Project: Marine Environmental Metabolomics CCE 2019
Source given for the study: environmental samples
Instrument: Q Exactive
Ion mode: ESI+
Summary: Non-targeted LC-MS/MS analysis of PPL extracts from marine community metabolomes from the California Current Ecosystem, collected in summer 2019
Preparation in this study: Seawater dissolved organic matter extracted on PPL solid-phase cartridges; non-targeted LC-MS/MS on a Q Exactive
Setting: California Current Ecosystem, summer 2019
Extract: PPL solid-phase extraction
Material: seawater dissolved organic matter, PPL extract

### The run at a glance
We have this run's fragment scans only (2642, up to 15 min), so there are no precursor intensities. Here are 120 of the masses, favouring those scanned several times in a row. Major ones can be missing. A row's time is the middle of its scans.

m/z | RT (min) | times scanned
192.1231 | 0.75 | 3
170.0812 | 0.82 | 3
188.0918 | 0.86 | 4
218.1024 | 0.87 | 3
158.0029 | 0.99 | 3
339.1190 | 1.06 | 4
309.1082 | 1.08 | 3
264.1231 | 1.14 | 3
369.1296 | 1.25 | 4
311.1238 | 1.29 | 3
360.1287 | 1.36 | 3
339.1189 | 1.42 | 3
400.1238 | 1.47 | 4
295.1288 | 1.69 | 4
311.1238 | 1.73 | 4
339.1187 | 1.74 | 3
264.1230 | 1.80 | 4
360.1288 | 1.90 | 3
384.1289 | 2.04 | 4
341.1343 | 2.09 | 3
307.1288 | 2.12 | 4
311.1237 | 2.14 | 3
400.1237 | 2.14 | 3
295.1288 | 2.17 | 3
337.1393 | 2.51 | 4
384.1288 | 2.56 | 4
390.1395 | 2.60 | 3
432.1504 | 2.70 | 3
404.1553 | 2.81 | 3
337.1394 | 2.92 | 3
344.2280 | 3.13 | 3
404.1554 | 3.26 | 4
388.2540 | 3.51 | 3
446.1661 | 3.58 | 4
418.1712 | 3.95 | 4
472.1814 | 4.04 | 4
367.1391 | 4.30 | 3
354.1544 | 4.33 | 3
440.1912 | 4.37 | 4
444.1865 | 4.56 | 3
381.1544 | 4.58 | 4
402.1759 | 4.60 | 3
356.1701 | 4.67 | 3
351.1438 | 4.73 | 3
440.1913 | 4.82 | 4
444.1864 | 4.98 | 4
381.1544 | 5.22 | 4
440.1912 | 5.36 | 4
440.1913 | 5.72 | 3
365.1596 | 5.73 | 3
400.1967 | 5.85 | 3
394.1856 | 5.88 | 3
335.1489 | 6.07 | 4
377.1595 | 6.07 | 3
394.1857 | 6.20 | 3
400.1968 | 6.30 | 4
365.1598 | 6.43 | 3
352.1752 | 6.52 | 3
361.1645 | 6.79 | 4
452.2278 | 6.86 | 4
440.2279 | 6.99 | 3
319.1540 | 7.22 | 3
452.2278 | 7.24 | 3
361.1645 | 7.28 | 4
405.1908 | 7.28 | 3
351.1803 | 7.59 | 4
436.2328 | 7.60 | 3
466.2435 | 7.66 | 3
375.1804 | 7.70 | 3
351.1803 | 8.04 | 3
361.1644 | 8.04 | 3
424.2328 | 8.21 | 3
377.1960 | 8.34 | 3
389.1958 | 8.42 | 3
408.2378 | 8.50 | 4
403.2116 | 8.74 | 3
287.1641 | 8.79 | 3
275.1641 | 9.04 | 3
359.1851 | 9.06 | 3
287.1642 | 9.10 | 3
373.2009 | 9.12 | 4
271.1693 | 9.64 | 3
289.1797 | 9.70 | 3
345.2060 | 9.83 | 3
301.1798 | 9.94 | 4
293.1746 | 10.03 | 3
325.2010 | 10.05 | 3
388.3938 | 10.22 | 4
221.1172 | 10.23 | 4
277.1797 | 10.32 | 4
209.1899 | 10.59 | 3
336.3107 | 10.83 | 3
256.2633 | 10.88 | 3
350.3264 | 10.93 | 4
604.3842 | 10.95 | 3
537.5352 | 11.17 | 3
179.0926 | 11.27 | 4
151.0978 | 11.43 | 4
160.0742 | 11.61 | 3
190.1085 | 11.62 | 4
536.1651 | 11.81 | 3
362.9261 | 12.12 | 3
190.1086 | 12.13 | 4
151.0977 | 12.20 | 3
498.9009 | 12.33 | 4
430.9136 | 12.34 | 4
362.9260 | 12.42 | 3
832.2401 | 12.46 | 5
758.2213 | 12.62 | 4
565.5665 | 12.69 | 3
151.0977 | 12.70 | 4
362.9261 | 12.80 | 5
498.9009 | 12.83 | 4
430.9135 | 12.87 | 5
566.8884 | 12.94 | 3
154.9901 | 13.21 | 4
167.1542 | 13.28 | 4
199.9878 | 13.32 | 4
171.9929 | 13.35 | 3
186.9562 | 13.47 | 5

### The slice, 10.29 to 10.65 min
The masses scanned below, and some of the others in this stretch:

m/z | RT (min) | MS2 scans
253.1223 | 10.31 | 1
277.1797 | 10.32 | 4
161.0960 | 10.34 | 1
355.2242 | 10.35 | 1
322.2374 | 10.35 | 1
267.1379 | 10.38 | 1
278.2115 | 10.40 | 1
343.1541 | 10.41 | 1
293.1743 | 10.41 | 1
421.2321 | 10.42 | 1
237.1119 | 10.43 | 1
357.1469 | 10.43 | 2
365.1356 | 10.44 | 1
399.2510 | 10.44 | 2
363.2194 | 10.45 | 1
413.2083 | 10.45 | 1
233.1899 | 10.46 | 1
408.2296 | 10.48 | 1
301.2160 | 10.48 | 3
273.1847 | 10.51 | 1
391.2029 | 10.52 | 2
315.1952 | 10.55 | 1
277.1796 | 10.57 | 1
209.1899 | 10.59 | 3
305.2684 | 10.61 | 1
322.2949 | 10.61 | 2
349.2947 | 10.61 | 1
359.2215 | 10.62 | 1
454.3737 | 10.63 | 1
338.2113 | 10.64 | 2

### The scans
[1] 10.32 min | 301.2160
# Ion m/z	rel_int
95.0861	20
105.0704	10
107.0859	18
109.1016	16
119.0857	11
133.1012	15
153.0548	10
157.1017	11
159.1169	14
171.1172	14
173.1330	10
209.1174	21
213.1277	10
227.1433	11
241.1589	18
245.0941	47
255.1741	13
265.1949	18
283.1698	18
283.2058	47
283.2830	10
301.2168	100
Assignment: Composition C20H29O2+; not identified further.
Peaks: 301.2168 C20H29O2+ precursor; 283.2058 C20H27O+ (loss of H2O); 241.1589 C17H21O+ (loss of C3H8O); 227.1433 C16H19O+ (loss of C4H10O); 213.1277 C15H17O+ (loss of C5H12O); 173.1330 C13H17+; 171.1172 C13H15+; 159.1169 C12H15+; 133.1012 C10H13+; 119.0857 C9H11+; 109.1016 C8H13+; 107.0859 C8H11+; 105.0704 C8H9+; 95.0861 C7H11+

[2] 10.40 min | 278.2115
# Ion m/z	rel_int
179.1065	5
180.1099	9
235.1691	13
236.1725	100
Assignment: Tentative composition C17H28NO2+. This scan alone may not settle the call.

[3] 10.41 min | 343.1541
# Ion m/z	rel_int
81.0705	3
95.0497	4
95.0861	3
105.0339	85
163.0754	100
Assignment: Tentatively Di(propylene glycol) dibenzoate, CC(COCC(C)OC(=O)c1ccccc1)OC(=O)c1ccccc1 (C20H22O5, [M+H]+).
Possible structures for C20H22O5 [M+H]+ (probability): Di(propylene glycol) dibenzoate, CC(COCC(C)OC(=O)c1ccccc1)OC(=O)c1ccccc1, p=0.59; 2-(2-benzoyloxypropoxy)propyl benzoate, CC(COC(=O)c1ccccc1)OCC(C)OC(=O)c1ccccc1, p=0.11; 3-(3-benzoyloxypropoxy)propyl benzoate, O=C(OCCCOCCCOC(=O)c1ccccc1)c1ccccc1, p=0.10; 2-(1-benzoyloxypropan-2-yloxy)propyl benzoate, CC(COC(=O)c1ccccc1)OC(C)COC(=O)c1ccccc1, p=0.09; other, p=0.11
Peaks: 163.0754 C10H11O2+; 105.0339 C7H5O+; 95.0497 C6H7O+

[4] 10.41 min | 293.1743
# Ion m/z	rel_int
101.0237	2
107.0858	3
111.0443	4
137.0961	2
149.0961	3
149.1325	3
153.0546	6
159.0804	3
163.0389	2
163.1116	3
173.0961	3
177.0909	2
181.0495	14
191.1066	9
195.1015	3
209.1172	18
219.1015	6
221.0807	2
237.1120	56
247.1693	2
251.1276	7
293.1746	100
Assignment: Likely formula C17H24O4 ([M+H]+, ion C17H25O4+).
Peaks: 293.1746 C17H25O4+ precursor; 237.1120 C13H17O4+ (loss of C4H8); 219.1015 C13H15O3+ (loss of C4H10O); 209.1172 C12H17O3+ (loss of C5H8O); 195.1015 C11H15O3+ (loss of C6H10O); 191.1066 C12H15O2+; 181.0495 C9H9O4+; 177.0909 C11H13O2+; 163.1116 C11H15O+; 159.0804 C11H11O+; 153.0546 C8H9O3+; 149.1325 C11H17+; 149.0961 C10H13O+; 111.0443 C6H7O2+; 107.0858 C8H11+

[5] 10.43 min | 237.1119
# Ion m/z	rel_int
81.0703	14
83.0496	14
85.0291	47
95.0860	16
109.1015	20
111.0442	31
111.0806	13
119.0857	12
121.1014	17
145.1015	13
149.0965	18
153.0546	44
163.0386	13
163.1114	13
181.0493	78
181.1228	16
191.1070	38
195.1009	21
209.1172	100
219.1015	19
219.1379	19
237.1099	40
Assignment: Likely formula C13H16O4 ([M+H]+, ion C13H17O4+).
Peaks: 219.1015 C13H15O3+ (loss of H2O); 209.1172 C12H17O3+ (loss of CO); 191.1070 C12H15O2+ (loss of CH2O2); 181.1228 C11H17O2+ (loss of C2O2); 181.0493 C9H9O4+ (loss of C4H8); 163.1114 C11H15O+ (loss of C2H2O3); 163.0386 C9H7O3+ (loss of C4H10O); 153.0546 C8H9O3+ (loss of C5H8O); 149.0965 C10H13O+ (loss of C3H4O3); 145.1015 C11H13+ (loss of C2H4O4); 121.1014 C9H13+; 119.0857 C9H11+; 111.0806 C7H11O+; 111.0442 C6H7O2+; 109.1015 C8H13+; 95.0860 C7H11+; 85.0291 C4H5O2+; 83.0496 C5H7O+; 81.0703 C6H9+

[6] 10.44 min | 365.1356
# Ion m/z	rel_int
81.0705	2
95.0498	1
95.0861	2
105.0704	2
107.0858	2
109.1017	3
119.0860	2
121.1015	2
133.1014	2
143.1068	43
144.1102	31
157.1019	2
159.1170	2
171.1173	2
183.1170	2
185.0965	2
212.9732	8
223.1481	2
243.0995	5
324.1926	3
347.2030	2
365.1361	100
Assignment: Comes out with scan 3, and together they fit one molecule, C20H22O5, as [M+H]+ there and [M+Na]+ here. So this ion is probably C20H22NaO5+.
Peaks: 365.1361 C20H22NaO5+ precursor; 243.0995 C13H16NaO3+; 183.1170 C14H15+; 171.1173 C13H15+; 143.1068 C8H15O2+; 133.1014 C10H13+; 119.0860 C9H11+; 109.1017 C8H13+; 105.0704 C8H9+; 95.0861 C7H11+; 81.0705 C6H9+

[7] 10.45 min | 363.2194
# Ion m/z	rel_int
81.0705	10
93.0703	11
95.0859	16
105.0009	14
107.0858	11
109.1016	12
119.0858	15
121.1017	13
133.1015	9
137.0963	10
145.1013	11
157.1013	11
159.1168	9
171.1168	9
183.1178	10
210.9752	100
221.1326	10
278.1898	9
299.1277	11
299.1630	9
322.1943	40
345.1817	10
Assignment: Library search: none. No formula scored well. Low-mass fragments fit 171.1168 C13H15+, 159.1168 C12H15+, 145.1013 C11H13+, 137.0963 C9H13O+, 133.1015 C10H13+, 121.1017 C9H13+, 119.0858 C9H11+, 109.1016 C8H13+, 107.0858 C8H11+, 95.0859 C7H11+, 93.0703 C7H9+, 81.0705 C6H9+.

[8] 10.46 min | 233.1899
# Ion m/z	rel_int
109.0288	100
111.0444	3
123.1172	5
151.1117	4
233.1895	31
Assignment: Composition C16H25O+; not identified further.

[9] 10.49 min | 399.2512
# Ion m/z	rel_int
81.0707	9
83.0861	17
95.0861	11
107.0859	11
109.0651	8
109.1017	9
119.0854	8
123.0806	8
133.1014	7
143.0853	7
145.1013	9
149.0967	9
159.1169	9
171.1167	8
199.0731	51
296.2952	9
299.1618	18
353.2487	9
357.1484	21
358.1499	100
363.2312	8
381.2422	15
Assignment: Composition C18H40O7P+; not identified further. This scan alone may not settle the call.
Peaks: 381.2422 C18H38O6P+ (loss of H2O); 363.2312 C18H36O5P+ (loss of 2 H2O); 299.1618 C12H28O6P+; 199.0731 C6H16O5P+; 171.1167 C13H15+; 159.1169 C12H15+; 149.0967 C10H13O+; 145.1013 C11H13+; 143.0853 C11H11+; 133.1014 C10H13+; 123.0806 C8H11O+; 119.0854 C9H11+; 109.1017 C8H13+; 109.0651 C7H9O+; 107.0859 C8H11+; 95.0861 C7H11+; 83.0861 C6H11+; 81.0707 C6H9+

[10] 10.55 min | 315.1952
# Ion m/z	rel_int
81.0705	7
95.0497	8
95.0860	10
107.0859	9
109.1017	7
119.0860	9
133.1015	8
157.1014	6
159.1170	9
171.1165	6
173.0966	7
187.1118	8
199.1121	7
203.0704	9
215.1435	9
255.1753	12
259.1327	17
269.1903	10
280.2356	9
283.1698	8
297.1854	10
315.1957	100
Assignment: Composition C20H27O3+; not identified further.
Peaks: 315.1957 C20H27O3+ precursor; 297.1854 C20H25O2+ (loss of H2O); 283.1698 C19H23O2+ (loss of CH4O); 269.1903 C19H25O+ (loss of CH2O2); 255.1753 C18H23O+ (loss of C2H4O2); 215.1435 C15H19O+; 203.0704 C12H11O3+; 199.1121 C14H15O+; 187.1118 C13H15O+; 171.1165 C13H15+; 159.1170 C12H15+; 133.1015 C10H13+; 119.0860 C9H11+; 109.1017 C8H13+; 107.0859 C8H11+; 95.0860 C7H11+; 95.0497 C6H7O+; 81.0705 C6H9+

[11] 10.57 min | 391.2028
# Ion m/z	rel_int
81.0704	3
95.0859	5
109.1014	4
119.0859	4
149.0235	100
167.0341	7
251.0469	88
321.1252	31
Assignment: Composition C22H32O4P+; not identified further. Likely class: Organic phosphoric acids and derivatives.
Peaks: 321.1252 C17H22O4P+ (loss of C5H10); 251.0469 C12H12O4P+; 119.0859 C9H11+; 95.0859 C7H11+

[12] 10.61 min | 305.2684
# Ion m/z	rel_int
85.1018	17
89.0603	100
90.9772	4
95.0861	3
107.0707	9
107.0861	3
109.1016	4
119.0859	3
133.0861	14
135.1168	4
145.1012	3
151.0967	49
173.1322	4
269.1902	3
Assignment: Tentatively 2-[2-(2-undecoxyethoxy)ethoxy]ethanol, CCCCCCCCCCCOCCOCCOCCO or a related isomer (C17H36O4, [M+H]+). Likely class: Organooxygen compounds.
Peaks: 151.0967 C6H15O4+; 135.1168 C10H15+; 107.0707 C4H11O3+; 85.1018 C6H13+

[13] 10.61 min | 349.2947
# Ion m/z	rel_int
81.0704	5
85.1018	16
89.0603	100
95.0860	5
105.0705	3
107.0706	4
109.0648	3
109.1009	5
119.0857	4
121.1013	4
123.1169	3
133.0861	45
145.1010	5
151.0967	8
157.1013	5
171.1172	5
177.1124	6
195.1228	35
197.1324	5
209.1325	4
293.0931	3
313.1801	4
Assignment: Tentatively 2-[2-[2-(2-undecoxyethoxy)ethoxy]ethoxy]ethanol, CCCCCCCCCCCOCCOCCOCCOCCO or a related isomer (C19H40O5, [M+H]+). Likely class: Organooxygen compounds.
Peaks: 195.1228 C8H19O5+; 151.0967 C6H15O4+; 145.1010 C11H13+; 121.1013 C9H13+; 109.1009 C8H13+; 107.0706 C4H11O3+; 95.0860 C7H11+; 85.1018 C6H13+; 81.0704 C6H9+

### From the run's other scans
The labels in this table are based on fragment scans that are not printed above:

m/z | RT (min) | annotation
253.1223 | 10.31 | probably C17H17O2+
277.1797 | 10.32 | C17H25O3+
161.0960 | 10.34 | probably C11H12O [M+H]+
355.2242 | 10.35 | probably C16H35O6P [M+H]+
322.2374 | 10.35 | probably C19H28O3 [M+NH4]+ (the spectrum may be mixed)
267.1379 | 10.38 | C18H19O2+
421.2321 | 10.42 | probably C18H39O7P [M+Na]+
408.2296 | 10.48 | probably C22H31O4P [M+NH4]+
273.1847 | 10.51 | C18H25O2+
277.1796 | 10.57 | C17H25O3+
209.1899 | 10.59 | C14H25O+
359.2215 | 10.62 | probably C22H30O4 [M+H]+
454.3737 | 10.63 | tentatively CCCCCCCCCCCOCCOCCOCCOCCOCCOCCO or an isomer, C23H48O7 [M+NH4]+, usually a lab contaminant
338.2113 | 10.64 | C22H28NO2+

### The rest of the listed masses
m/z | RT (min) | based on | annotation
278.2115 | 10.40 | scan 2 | tentatively C17H28NO2+
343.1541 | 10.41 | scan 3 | tentatively Di(propylene glycol) dibenzoate, C20H22O5 [M+H]+, usually a lab contaminant
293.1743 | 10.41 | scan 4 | probably C17H24O4 [M+H]+
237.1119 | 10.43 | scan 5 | probably C13H16O4 [M+H]+
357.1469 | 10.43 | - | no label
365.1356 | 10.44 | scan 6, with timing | probably [M+Na]+ of the molecule that gives 343.1541 (tentatively Di(propylene glycol) dibenzoate), usually a lab contaminant
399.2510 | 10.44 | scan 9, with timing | probably [M+H]+ of the molecule that gives 421.2321 (C18H39O7P)
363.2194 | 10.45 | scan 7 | no label
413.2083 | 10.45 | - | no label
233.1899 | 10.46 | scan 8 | probably C16H25O+
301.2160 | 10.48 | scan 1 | C20H29O2+
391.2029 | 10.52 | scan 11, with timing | probably [M+H]+ of the molecule that gives 408.2296 (C22H31O4P)
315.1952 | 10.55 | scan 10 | C20H27O3+
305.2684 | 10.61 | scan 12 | tentatively 2-[2-(2-undecoxyethoxy)ethoxy]ethanol or an isomer, C17H36O4 [M+H]+, usually a lab contaminant
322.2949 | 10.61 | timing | probably [M+NH4]+ of the molecule that gives 305.2684 (tentatively 2-[2-(2-undecoxyethoxy)ethoxy]ethanol or an isomer), usually a lab contaminant
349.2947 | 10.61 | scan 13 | tentatively 2-[2-[2-(2-undecoxyethoxy)ethoxy]ethoxy]ethanol or an isomer, C19H40O5 [M+H]+, usually a lab contaminant

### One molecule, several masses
- At 10.41 min, 2 masses probably come from one molecule, tentatively Di(propylene glycol) dibenzoate (C20H22O5), usually a lab contaminant: 343.1541 [M+H]+ and 365.1356 [M+Na]+.
- At 10.42 min, 2 masses probably come from one molecule, C18H39O7P: 421.2321 [M+Na]+ and 399.2510 [M+H]+.
- At 10.48 min, 2 masses probably come from one molecule, C22H31O4P: 408.2296 [M+NH4]+ and 391.2029 [M+H]+.
- At 10.61 min, 2 masses probably come from one molecule, tentatively 2-[2-(2-undecoxyethoxy)ethoxy]ethanol or an isomer (C17H36O4), usually a lab contaminant: 305.2684 [M+H]+ and 322.2949 [M+NH4]+.